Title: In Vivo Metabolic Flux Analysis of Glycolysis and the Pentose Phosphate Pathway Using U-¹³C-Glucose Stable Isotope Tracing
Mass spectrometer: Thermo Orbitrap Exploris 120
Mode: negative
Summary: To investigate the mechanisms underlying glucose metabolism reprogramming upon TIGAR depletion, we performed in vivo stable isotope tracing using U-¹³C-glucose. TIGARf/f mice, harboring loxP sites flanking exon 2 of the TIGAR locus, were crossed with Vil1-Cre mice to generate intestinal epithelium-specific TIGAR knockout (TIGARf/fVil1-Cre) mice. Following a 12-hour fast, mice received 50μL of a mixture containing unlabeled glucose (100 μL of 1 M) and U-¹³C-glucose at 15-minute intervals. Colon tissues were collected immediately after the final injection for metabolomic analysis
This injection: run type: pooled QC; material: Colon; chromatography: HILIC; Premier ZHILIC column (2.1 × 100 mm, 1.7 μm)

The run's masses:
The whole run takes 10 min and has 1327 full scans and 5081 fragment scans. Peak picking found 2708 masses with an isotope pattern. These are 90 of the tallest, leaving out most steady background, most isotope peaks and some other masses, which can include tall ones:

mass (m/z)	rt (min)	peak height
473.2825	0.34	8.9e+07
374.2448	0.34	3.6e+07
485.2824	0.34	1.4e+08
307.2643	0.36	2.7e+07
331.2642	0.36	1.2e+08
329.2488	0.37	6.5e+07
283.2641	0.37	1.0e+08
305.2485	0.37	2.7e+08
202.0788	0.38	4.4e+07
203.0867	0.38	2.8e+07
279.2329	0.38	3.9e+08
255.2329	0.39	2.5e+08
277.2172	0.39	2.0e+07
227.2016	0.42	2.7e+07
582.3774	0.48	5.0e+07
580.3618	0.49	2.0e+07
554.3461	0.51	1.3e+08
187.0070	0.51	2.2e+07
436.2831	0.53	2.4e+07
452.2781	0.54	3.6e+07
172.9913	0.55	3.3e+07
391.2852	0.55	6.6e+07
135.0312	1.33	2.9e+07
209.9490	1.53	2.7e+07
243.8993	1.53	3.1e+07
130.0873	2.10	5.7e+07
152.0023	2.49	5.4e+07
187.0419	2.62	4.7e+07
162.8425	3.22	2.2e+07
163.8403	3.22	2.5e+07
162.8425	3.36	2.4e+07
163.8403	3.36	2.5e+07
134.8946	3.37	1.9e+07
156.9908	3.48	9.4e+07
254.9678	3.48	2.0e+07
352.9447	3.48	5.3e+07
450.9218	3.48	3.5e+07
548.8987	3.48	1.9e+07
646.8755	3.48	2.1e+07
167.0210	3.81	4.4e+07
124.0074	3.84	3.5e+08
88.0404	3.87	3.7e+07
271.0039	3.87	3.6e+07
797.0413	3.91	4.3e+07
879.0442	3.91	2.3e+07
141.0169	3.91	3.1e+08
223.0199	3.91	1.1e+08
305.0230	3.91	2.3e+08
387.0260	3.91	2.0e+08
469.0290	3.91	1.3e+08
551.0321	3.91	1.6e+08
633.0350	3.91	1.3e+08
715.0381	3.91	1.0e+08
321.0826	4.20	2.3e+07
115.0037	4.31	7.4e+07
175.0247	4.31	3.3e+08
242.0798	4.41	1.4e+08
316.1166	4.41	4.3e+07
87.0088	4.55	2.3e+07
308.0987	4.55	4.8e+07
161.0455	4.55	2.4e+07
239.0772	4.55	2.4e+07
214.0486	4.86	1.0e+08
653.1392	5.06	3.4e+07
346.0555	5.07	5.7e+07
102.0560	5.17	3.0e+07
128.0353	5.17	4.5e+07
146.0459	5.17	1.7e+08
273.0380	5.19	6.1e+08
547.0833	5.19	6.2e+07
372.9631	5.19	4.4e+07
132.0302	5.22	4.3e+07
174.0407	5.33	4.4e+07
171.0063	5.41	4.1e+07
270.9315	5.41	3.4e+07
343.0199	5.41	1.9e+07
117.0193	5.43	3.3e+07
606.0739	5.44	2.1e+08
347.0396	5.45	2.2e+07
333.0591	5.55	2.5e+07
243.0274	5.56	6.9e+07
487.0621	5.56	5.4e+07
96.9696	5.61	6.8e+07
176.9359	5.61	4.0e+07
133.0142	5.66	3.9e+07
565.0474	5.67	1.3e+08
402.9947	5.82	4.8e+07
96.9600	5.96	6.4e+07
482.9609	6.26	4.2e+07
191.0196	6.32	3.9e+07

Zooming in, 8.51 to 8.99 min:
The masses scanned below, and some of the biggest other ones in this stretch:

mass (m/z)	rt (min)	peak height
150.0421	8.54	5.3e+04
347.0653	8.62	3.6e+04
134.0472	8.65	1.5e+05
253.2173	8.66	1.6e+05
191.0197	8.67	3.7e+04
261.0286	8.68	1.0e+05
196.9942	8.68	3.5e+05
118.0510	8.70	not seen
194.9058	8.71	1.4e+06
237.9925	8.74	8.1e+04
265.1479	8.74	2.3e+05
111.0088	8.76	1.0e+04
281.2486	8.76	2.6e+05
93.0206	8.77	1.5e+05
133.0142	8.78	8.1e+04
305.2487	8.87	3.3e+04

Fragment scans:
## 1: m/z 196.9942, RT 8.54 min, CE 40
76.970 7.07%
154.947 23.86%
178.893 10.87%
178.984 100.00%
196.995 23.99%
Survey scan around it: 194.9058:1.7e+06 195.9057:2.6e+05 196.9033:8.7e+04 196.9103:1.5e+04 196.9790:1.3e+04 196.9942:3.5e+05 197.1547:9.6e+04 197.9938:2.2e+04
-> Likely inorganic or metal-containing ion.

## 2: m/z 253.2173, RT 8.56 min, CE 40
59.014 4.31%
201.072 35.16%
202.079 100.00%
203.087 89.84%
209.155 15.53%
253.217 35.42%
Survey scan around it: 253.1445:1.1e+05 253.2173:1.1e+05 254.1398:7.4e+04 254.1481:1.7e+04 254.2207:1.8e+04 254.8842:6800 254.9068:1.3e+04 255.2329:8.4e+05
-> Likely formula C16H30O2 ([M-H]-, ion C16H29O2-). Much of the strong signal is not assigned to this ion. The spectrum may be mixed.

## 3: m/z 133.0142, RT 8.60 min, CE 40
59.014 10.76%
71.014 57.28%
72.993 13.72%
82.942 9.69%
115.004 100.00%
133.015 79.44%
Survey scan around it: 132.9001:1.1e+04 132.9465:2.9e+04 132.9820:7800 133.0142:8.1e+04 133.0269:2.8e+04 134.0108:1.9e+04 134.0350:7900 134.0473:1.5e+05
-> Composition C4H5O5-; not identified further.
Peaks: m/z 59.014 C2H3O2- (C2H2O3 lost); m/z 71.014 C3H3O2- (CH2O3 lost); m/z 72.993 C2HO3- (C2H4O2 lost); m/z 115.004 C4H3O4- (H2O lost); m/z 133.015 precursor

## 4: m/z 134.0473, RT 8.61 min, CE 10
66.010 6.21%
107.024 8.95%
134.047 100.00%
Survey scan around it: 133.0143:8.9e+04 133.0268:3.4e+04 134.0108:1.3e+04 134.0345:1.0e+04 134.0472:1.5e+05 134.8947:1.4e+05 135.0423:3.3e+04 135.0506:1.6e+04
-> Composition C5H4N5-; not identified further.

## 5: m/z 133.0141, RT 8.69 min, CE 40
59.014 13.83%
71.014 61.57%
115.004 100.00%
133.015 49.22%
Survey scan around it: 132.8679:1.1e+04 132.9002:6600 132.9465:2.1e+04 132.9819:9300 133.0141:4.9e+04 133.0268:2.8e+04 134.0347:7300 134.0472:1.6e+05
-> Composition C4H5O5-; not identified further.
Peaks: m/z 59.014 C2H3O2- (C2H2O3 lost); m/z 71.014 C3H3O2- (CH2O3 lost); m/z 115.004 C4H3O4- (H2O lost); m/z 133.015 precursor

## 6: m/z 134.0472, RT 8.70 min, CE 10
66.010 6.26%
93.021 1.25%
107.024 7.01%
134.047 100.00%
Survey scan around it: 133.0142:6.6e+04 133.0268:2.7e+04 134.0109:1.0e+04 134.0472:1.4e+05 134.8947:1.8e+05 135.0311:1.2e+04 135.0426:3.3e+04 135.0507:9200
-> Composition C5H4N5-; not identified further.

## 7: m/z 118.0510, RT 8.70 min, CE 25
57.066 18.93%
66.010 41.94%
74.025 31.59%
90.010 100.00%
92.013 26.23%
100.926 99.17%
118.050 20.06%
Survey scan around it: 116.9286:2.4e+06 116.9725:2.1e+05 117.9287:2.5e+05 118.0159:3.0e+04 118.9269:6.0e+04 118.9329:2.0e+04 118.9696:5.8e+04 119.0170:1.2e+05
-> Composition C4H8NO3-; not identified further.

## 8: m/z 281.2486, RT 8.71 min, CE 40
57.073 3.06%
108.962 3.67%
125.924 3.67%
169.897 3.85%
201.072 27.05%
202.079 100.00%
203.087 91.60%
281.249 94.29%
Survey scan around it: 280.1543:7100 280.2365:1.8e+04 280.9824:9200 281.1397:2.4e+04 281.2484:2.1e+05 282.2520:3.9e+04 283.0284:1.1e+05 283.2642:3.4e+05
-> Composition C18H33O2-; not identified further. Much of the strong signal is not assigned to this ion.

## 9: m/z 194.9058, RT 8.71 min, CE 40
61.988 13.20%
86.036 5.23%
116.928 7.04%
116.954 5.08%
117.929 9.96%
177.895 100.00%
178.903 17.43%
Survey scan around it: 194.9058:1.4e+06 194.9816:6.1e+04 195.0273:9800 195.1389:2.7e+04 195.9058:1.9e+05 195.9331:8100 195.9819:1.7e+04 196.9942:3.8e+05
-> Likely inorganic or metal-containing ion.

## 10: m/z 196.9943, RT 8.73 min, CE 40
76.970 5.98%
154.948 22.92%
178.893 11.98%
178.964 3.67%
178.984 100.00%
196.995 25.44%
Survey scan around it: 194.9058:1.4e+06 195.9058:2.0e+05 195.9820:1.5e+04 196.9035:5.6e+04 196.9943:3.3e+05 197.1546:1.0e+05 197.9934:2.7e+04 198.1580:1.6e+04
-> Likely inorganic or metal-containing ion.

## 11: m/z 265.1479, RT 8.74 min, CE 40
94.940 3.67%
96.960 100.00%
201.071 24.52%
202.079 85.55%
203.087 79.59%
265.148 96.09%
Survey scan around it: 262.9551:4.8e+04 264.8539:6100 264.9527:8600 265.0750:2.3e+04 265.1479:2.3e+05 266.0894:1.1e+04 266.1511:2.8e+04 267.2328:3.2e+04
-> Likely Dodecyl sulfate, CCCCCCCCCCCCOS(=O)(=O)O or a close isomer (C12H26O4S, [M-H]-).

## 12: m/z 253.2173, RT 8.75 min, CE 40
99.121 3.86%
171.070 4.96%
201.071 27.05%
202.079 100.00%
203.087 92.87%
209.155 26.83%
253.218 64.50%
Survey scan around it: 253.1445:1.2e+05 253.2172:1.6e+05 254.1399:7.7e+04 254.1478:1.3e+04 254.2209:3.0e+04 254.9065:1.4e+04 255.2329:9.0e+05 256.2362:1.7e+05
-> Likely formula C16H30O2 ([M-H]-, ion C16H29O2-). Much of the strong signal is not assigned to this ion.

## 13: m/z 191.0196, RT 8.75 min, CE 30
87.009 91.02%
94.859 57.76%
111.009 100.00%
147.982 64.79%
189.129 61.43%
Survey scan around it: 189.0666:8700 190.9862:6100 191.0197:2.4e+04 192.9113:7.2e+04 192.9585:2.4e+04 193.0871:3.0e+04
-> Tentatively Citric acid, O=C(O)CC(O)(CC(=O)O)C(=O)O (C6H8O7, [M-H]-). Class: Carboxylic acids and derivatives.
Structure candidates for C6H8O7 [M-H]-, most likely first: 0.62 Citric acid, O=C(O)CC(O)(CC(=O)O)C(=O)O; 0.05 2-(dioxiran-3-ylmethyl)-2-hydroxybutanedioic acid, O=C(O)CC(O)(CC1OO1)C(=O)O; 0.05 Glucaro-1,4-lactone, O=C1OC(C(O)C(=O)O)C(O)C1O; 0.28 other
Peaks: m/z 87.009 C3H3O3-; m/z 111.009 C5H3O3- (CH4O4 lost)

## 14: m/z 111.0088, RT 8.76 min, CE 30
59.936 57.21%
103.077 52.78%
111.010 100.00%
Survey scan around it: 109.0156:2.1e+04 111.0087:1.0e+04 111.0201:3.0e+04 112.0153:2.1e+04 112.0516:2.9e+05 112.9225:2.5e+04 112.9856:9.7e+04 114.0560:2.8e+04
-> Composition C5H3O3-; not identified further. May be an in-source fragment. The spectrum may be mixed.

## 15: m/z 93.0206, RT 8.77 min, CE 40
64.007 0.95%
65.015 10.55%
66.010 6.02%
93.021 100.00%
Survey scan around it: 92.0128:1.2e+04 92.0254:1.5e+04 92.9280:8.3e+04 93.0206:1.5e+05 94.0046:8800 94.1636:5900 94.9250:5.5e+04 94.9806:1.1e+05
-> Likely formula C3H2N4 ([M-H]-, ion C3HN4-).

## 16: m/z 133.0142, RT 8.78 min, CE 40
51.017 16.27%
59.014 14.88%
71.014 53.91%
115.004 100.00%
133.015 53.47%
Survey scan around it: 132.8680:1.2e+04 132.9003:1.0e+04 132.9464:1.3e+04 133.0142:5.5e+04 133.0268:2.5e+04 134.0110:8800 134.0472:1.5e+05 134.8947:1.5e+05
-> Composition C4H5O5-; not identified further.
Peaks: m/z 59.014 C2H3O2- (C2H2O3 lost); m/z 71.014 C3H3O2- (CH2O3 lost); m/z 115.004 C4H3O4- (H2O lost); m/z 133.015 precursor

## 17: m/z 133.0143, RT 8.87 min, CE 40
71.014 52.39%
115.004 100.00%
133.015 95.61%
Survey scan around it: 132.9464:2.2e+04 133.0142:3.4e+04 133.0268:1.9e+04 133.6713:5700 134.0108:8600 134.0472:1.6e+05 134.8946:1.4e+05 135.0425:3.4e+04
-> Composition C4H5O5-; not identified further.
Peaks: m/z 71.014 C3H3O2- (CH2O3 lost); m/z 115.004 C4H3O4- (H2O lost); m/z 133.015 precursor

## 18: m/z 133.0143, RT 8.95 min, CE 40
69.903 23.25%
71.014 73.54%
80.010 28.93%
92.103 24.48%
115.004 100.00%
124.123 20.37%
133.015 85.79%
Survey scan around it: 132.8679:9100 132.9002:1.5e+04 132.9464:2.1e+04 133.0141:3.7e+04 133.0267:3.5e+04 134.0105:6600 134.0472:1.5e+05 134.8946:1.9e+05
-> Composition C4H5O5-; not identified further.
Peaks: m/z 71.014 C3H3O2- (CH2O3 lost); m/z 115.004 C4H3O4- (H2O lost); m/z 133.015 precursor

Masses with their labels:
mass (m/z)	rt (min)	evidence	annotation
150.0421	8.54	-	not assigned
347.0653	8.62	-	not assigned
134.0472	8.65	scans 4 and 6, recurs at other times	C5H4N5- (perhaps background, or a peak's tail)
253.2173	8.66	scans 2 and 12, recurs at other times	probably C16H30O2 [M-H]- (the spectrum may be mixed) (perhaps background, or a peak's tail)
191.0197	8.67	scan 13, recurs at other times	tentatively Citric acid, C6H8O7 [M-H]- (perhaps background, or a peak's tail)
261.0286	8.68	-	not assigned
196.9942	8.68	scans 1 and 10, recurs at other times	probably an inorganic or metal-containing ion (perhaps background, or a peak's tail)
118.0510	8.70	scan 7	probably C4H8NO3- (not in the survey scan, so doubtful)
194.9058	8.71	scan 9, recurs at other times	probably an inorganic or metal-containing ion (perhaps background, or a peak's tail)
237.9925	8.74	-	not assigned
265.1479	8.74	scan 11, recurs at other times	likely Dodecyl sulfate or an isomer, C12H26O4S [M-H]-, usually a lab contaminant (perhaps background, or a peak's tail)
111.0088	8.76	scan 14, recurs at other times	probably C5H3O3- (the spectrum may be mixed) (perhaps background, or a peak's tail)
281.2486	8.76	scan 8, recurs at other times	probably C18H33O2- (the spectrum may be mixed) (perhaps background, or a peak's tail)
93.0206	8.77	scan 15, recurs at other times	probably C3H2N4 [M-H]- (perhaps background, or a peak's tail)
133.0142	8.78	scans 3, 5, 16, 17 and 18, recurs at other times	C4H5O5- (perhaps background, or a peak's tail)
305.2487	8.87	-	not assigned